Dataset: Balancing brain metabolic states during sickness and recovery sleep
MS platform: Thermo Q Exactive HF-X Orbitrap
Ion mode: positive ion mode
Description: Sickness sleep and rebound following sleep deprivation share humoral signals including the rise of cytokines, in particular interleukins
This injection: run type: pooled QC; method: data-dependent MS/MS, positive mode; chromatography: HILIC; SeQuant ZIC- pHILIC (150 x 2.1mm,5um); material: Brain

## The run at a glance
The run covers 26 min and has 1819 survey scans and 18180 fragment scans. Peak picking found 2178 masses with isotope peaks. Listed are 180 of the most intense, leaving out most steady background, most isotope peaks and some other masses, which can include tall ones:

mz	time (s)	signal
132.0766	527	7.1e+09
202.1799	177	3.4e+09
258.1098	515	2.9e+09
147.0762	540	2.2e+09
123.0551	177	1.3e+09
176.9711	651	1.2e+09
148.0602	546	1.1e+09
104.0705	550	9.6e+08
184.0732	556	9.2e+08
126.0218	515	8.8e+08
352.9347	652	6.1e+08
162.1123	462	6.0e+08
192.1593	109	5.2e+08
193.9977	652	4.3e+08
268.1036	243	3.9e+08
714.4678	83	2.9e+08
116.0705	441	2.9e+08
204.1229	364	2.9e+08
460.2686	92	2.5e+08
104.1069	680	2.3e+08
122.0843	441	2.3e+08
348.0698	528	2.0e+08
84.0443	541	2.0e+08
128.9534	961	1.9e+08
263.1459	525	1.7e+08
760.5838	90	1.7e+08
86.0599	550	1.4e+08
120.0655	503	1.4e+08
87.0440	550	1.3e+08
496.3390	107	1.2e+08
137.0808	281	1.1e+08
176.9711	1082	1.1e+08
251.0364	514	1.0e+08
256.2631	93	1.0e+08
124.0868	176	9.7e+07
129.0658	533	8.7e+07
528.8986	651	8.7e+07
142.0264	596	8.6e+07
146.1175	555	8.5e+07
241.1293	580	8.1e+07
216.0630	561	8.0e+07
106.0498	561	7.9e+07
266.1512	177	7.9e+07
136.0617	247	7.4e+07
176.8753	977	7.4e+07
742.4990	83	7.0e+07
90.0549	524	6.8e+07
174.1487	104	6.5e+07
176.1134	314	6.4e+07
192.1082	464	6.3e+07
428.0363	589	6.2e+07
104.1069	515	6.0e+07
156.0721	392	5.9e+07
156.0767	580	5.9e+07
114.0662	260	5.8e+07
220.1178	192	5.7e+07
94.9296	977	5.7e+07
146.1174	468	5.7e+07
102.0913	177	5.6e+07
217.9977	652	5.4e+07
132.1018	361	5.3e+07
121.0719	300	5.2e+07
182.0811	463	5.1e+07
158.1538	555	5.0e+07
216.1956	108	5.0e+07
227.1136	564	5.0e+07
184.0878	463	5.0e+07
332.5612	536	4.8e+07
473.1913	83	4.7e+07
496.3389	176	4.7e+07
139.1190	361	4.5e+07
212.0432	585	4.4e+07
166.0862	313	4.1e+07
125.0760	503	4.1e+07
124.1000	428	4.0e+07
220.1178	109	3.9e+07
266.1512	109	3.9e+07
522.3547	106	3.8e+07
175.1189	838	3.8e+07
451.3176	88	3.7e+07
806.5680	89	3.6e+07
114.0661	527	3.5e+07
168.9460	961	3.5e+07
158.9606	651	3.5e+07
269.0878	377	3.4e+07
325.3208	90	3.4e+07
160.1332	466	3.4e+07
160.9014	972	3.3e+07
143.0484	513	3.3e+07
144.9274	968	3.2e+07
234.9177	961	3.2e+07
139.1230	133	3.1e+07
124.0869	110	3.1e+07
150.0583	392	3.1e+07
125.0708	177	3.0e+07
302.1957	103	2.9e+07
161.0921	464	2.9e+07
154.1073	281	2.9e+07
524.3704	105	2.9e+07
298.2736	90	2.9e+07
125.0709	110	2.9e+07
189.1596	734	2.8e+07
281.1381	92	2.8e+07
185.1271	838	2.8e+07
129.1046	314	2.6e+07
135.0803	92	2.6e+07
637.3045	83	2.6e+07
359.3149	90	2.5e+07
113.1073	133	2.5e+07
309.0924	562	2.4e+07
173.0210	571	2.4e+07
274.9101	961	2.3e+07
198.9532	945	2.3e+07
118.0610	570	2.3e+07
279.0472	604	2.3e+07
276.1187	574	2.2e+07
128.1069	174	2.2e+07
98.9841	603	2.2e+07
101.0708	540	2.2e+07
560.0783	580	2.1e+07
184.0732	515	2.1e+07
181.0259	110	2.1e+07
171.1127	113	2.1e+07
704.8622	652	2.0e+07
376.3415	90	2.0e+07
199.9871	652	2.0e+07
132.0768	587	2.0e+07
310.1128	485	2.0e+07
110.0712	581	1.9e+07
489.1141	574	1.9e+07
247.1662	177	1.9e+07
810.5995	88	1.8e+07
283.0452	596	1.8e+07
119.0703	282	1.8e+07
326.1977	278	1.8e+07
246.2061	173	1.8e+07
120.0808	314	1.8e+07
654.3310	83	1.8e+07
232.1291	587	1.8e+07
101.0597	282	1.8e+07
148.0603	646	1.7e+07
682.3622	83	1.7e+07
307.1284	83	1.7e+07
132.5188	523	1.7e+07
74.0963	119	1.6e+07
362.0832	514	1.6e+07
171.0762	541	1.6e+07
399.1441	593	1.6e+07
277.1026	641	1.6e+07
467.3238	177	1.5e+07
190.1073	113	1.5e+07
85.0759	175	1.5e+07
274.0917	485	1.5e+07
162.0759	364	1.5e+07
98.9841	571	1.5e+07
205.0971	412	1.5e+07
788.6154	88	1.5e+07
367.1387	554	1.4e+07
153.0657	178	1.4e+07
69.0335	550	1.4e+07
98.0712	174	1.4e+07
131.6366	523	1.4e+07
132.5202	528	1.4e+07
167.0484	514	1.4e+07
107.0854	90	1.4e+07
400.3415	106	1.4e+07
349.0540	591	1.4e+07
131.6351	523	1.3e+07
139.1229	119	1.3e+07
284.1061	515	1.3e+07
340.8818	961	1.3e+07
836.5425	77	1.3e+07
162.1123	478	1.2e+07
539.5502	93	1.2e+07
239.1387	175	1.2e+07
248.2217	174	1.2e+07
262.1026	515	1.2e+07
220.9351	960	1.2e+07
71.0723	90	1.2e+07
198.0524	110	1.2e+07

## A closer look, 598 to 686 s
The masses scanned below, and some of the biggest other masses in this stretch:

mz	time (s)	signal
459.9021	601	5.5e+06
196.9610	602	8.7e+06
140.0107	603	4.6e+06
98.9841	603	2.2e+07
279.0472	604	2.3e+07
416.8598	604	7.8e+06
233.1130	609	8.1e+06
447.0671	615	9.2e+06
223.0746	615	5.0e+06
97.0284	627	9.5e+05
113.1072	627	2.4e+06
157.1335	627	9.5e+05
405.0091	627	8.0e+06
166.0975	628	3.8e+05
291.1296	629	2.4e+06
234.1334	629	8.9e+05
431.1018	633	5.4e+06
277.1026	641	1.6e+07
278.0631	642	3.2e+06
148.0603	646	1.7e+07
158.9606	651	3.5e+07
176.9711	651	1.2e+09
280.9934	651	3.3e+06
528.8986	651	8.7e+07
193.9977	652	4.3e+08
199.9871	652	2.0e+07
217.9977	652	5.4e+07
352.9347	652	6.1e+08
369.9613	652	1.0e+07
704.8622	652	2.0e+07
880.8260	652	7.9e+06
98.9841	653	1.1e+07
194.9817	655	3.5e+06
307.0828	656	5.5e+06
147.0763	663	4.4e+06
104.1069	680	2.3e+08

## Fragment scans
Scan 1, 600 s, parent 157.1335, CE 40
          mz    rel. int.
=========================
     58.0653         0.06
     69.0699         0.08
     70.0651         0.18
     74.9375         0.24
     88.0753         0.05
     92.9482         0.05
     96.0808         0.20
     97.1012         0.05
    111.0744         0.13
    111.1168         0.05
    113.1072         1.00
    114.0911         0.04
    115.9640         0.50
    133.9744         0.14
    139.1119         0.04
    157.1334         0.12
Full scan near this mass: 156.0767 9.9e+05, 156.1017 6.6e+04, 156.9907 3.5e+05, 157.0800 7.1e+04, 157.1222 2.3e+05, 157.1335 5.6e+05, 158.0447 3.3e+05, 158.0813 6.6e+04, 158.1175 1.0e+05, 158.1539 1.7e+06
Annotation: Ion C8H17N2O+, likely [M+H]+ of C8H16N2O; structure open. Estimated probability 0.75. The spectrum may be mixed.
Assigned peaks: 58.0653 C3H8N+ (C5H9NO lost); 69.0699 C5H9+ (C3H8N2O lost); 70.0651 C4H8N+ (C4H9NO lost); 88.0753 C4H10NO+ (C4H7N lost); 96.0808 C6H10N+ (C2H7NO lost); 97.1012 C7H13+ (CH4N2O lost); 113.1072 C6H13N2+ (C2H4O lost); 114.0911 C6H12NO+ (C2H5N lost); 157.1334 precursor

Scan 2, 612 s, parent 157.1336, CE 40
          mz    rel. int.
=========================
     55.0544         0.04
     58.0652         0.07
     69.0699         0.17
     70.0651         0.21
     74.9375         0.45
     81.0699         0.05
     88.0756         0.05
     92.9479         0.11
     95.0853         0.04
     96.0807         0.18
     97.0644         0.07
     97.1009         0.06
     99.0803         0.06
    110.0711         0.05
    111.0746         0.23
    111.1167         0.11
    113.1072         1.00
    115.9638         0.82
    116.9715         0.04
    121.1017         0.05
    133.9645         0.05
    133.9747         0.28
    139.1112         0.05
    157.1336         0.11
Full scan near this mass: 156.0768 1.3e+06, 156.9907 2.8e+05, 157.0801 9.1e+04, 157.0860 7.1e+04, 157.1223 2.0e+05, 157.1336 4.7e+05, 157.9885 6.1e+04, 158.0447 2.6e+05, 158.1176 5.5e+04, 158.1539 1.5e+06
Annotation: Ion C8H17N2O+, likely [M+H]+ of C8H16N2O; structure open. Much of the strong signal is not assigned to this ion. The spectrum may be mixed.

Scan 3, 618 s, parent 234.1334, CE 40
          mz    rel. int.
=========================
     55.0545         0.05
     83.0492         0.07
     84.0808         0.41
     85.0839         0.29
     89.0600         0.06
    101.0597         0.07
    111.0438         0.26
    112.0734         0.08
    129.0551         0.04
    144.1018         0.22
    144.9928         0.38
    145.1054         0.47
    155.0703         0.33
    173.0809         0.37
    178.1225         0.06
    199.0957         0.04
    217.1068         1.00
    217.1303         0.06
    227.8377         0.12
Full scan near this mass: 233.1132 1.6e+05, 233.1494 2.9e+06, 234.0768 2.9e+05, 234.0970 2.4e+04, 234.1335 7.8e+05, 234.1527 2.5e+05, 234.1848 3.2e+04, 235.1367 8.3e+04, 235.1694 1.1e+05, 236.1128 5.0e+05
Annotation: Composition C10H20NO5+; not identified further. Estimated probability 1.00.
Assigned peaks: 55.0545 C4H7+ (C6H13NO5 lost); 83.0492 C5H7O+ (C5H13NO4 lost); 89.0600 C4H9O2+ (C6H11NO3 lost); 101.0597 C5H9O2+ (C5H11NO3 lost); 111.0438 C6H7O2+; 129.0551 C6H9O3+ (C4H11NO2 lost); 155.0703 C8H11O3+; 173.0809 C8H13O4+ (C2H7NO lost); 199.0957 C10H15O4+ (H2O + NH3 lost); 217.1068 C10H17O5+ (NH3 lost)

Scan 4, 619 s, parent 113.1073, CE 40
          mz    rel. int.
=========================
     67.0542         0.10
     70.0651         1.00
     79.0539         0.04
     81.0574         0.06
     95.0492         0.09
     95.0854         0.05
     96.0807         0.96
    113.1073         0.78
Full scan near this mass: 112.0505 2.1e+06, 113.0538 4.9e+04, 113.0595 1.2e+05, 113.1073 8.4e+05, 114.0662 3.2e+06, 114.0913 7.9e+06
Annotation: Composition C6H13N2+; not identified further. Estimated probability 1.00.
Assigned peaks: 67.0542 C5H7+ (CH6N2 lost); 70.0651 C4H8N+ (C2H5N lost); 96.0807 C6H10N+ (NH3 lost); 113.1073 precursor

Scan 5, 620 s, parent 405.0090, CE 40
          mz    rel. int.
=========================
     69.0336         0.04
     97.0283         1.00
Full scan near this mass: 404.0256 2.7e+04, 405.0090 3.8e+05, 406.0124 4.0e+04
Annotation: [M+H]+ of C9H14N2O12P2: Uridine 5'-diphosphate, O=c1ccn(C2OC(COP(=O)(O)OP(=O)(O)O)C(O)C2O)c(=O)[nH]1, or an isomer much like it. Estimated probability 0.96.
Assigned peaks: 69.0336 C4H5O+; 97.0283 C5H5O2+

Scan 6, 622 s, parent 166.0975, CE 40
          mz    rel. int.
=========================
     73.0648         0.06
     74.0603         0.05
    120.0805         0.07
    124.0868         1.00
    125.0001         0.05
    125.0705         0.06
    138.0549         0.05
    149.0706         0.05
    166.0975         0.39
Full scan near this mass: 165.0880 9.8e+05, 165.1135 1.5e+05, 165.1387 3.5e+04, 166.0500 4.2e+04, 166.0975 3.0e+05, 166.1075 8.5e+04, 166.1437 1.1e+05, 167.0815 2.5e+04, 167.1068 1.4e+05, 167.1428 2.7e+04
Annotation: Ion C8H12N3O+, likely [M+H]+ of C8H11N3O; structure open. Estimated probability 0.83.
Assigned peaks: 73.0648 C4H9O+ (C4H3N3 lost); 74.0603 C3H8NO+ (C5H4N2 lost); 124.0868 C6H10N3+ (C2H2O lost); 125.0705 C6H9N2O+ (C2H3N lost); 149.0706 C8H9N2O+ (NH3 lost); 166.0975 precursor

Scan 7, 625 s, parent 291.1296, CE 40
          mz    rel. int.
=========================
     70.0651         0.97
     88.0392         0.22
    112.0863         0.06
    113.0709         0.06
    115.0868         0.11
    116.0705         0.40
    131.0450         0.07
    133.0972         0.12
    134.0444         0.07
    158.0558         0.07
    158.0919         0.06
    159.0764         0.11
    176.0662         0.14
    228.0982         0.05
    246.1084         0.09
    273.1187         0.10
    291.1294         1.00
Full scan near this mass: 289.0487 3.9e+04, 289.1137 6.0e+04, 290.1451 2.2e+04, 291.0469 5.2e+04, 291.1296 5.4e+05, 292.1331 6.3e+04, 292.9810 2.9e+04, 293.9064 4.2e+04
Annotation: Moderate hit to Argininosuccinic acid, O=C(O)C(CC(=O)O)NC(=N)NCCCC(N)C(=O)O; C10H18N4O6 as [M+H]+. The formula is firmer than the structure.
Assigned peaks: 70.0651 C4H8N+; 88.0392 C3H6NO2+; 112.0863 C5H10N3+ (C5H9NO6 lost); 113.0709 C5H9N2O+ (C5H10N2O5 lost); 115.0868 C5H11N2O+ (C5H8N2O5 lost); 116.0705 C5H10NO2+ (C5H9N3O4 lost); 131.0450 C4H7N2O3+ (C6H12N2O3 lost); 133.0972 C5H13N2O2+ (C5H6N2O4 lost); 134.0444 C4H8NO4+ (C6H11N3O2 lost); 158.0558 C5H8N3O3+ (C5H11NO3 lost); 159.0764 C6H11N2O3+ (C4H8N2O3 lost); 176.0662 C5H10N3O4+ (C5H9NO2 lost); 228.0982 C9H14N3O4+ (CH5NO2 lost); 246.1084 C9H16N3O5+ (CH3NO lost); 273.1187 C10H17N4O5+ (H2O lost); 291.1294 precursor

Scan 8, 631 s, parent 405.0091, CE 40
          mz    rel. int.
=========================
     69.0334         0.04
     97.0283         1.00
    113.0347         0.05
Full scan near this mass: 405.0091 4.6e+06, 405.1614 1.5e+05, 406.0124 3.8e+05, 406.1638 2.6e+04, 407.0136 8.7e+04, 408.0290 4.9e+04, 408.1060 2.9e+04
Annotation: Putatively Uridine 5'-diphosphate (C9H14N2O12P2, [M+H]+): O=c1ccn(C2OC(COP(=O)(O)OP(=O)(O)O)C(O)C2O)c(=O)[nH]1 A positional isomer or stereoisomer could give the same spectrum.
Assigned peaks: 69.0334 C4H5O+; 97.0283 C5H5O2+; 113.0347 C4H5N2O2+ (piece *n1ccc(=O)[nH]c1=O)

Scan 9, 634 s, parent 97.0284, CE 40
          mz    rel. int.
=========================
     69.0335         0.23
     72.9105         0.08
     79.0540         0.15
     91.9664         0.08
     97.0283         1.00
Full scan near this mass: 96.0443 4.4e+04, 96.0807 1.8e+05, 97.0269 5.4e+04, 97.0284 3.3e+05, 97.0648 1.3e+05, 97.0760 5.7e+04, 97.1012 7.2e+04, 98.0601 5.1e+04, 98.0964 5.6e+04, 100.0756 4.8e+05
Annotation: Composition C5H5O2+; not identified further. Possibly formed in the source.

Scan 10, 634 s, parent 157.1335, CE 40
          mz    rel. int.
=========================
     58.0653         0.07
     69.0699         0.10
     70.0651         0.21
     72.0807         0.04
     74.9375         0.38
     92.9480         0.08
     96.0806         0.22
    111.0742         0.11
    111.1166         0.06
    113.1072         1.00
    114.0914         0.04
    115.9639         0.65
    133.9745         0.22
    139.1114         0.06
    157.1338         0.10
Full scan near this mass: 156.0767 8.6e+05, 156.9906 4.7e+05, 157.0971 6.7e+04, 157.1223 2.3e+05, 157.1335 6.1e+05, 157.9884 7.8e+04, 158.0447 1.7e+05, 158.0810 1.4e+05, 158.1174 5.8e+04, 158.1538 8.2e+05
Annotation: Ion C8H17N2O+, likely [M+H]+ of C8H16N2O; structure open. Estimated probability 0.75. The spectrum may be mixed.
Assigned peaks: 58.0653 C3H8N+ (C5H9NO lost); 69.0699 C5H9+ (C3H8N2O lost); 70.0651 C4H8N+ (C4H9NO lost); 72.0807 C4H10N+ (C4H7NO lost); 96.0806 C6H10N+ (C2H7NO lost); 113.1072 C6H13N2+ (C2H4O lost); 114.0914 C6H12NO+ (C2H5N lost); 157.1338 precursor

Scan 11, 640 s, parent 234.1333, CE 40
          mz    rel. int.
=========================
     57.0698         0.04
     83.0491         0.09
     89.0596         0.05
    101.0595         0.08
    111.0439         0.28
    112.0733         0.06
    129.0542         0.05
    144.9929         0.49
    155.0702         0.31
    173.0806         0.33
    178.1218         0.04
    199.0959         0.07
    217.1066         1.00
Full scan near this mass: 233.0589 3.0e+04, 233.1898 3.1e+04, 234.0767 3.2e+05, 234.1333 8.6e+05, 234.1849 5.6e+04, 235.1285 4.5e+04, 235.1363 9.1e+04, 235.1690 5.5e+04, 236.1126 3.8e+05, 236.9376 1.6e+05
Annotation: Composition C10H20NO5+; not identified further. Estimated probability 1.00.
Assigned peaks: 57.0698 C4H9+ (C6H11NO5 lost); 83.0491 C5H7O+ (C5H13NO4 lost); 89.0596 C4H9O2+ (C6H11NO3 lost); 101.0595 C5H9O2+ (C5H11NO3 lost); 111.0439 C6H7O2+; 129.0542 C6H9O3+ (C4H11NO2 lost); 155.0702 C8H11O3+; 173.0806 C8H13O4+ (C2H7NO lost); 199.0959 C10H15O4+ (H2O + NH3 lost); 217.1066 C10H17O5+ (NH3 lost)

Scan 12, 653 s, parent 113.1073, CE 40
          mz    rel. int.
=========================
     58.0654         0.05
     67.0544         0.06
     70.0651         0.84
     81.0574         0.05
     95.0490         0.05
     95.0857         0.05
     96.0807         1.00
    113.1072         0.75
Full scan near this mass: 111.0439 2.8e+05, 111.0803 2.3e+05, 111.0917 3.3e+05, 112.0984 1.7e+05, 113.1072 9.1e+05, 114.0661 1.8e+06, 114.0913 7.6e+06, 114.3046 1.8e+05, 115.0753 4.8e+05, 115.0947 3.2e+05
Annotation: Composition C6H13N2+; not identified further. Estimated probability 1.00.
Assigned peaks: 58.0654 C3H8N+ (C3H5N lost); 67.0544 C5H7+ (CH6N2 lost); 70.0651 C4H8N+ (C2H5N lost); 96.0807 C6H10N+ (NH3 lost); 113.1072 precursor

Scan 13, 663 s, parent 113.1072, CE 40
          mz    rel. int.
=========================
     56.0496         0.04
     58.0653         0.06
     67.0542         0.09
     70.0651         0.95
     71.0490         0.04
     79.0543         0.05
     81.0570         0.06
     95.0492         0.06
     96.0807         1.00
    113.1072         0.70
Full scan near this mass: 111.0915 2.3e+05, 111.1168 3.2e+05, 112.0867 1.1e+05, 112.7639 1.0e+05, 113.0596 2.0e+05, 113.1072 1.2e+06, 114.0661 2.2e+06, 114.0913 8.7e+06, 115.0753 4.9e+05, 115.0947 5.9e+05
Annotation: Composition C6H13N2+; not identified further. Estimated probability 1.00.
Assigned peaks: 56.0496 C3H6N+ (C3H7N lost); 58.0653 C3H8N+ (C3H5N lost); 67.0542 C5H7+ (CH6N2 lost); 70.0651 C4H8N+ (C2H5N lost); 96.0807 C6H10N+ (NH3 lost); 113.1072 precursor

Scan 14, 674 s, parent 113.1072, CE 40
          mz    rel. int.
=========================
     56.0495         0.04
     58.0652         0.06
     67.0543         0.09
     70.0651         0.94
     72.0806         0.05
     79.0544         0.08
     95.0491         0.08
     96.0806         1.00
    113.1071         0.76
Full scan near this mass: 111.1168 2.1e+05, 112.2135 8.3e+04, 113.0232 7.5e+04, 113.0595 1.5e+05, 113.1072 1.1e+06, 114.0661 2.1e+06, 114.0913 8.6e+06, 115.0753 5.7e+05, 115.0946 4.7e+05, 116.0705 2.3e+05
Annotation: Composition C6H13N2+; not identified further. Estimated probability 1.00.
Assigned peaks: 56.0495 C3H6N+ (C3H7N lost); 58.0652 C3H8N+ (C3H5N lost); 67.0543 C5H7+ (CH6N2 lost); 70.0651 C4H8N+ (C2H5N lost); 72.0806 C4H10N+ (C2H3N lost); 96.0806 C6H10N+ (NH3 lost); 113.1071 precursor

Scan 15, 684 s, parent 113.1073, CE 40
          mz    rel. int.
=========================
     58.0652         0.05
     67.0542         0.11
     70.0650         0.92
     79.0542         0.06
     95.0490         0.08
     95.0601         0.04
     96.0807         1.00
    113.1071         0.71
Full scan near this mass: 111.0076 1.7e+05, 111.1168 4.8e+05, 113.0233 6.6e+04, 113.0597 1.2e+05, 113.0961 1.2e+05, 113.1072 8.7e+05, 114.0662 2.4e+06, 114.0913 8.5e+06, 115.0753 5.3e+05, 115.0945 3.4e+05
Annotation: Composition C6H13N2+; not identified further. Estimated probability 1.00.
Assigned peaks: 58.0652 C3H8N+ (C3H5N lost); 67.0542 C5H7+ (CH6N2 lost); 70.0650 C4H8N+ (C2H5N lost); 96.0807 C6H10N+ (NH3 lost); 113.1071 precursor

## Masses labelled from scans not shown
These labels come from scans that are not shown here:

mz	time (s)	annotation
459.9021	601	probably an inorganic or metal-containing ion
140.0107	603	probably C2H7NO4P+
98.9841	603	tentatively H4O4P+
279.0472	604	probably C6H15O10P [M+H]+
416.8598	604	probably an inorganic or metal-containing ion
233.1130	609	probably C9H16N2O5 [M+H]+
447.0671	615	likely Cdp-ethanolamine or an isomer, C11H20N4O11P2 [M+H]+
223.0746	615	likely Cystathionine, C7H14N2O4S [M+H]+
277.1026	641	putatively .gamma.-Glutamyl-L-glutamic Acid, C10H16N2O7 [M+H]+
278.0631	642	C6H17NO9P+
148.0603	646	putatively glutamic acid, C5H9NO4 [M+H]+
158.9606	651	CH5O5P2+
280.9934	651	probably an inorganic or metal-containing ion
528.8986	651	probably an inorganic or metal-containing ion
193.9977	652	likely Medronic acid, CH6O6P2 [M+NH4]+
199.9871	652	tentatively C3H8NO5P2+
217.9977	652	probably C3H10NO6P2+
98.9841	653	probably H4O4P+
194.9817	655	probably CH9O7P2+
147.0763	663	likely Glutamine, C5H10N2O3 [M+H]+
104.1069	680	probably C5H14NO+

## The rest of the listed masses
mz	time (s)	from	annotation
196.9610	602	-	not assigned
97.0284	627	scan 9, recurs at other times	probably C5H5O2+ (perhaps background, or a peak's tail)
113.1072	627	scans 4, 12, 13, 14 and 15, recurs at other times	C6H13N2+ (perhaps background, or a peak's tail)
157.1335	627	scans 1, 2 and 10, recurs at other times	probably C8H16N2O [M+H]+ (the spectrum may be mixed) (perhaps background, or a peak's tail)
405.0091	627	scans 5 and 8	Uridine 5'-diphosphate or an isomer, C9H14N2O12P2 [M+H]+
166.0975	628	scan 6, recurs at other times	probably C8H11N3O [M+H]+ (perhaps background, or a peak's tail)
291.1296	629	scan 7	tentatively Argininosuccinic acid or an isomer, C10H18N4O6 [M+H]+
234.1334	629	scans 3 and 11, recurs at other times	C10H20NO5+ (perhaps background, or a peak's tail)
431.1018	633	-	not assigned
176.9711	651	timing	probably [M+H]+ of the molecule that gives 193.9977 (likely Medronic acid)
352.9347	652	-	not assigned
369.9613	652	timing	probably [2M+NH4]+ of the molecule that gives 193.9977 (likely Medronic acid)
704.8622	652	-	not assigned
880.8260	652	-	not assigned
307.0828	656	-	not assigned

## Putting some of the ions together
- At 652 s, 3 masses probably come from one molecule, likely Medronic acid (CH6O6P2): 193.9977 [M+NH4]+, 176.9711 [M+H]+ and 369.9613 [2M+NH4]+.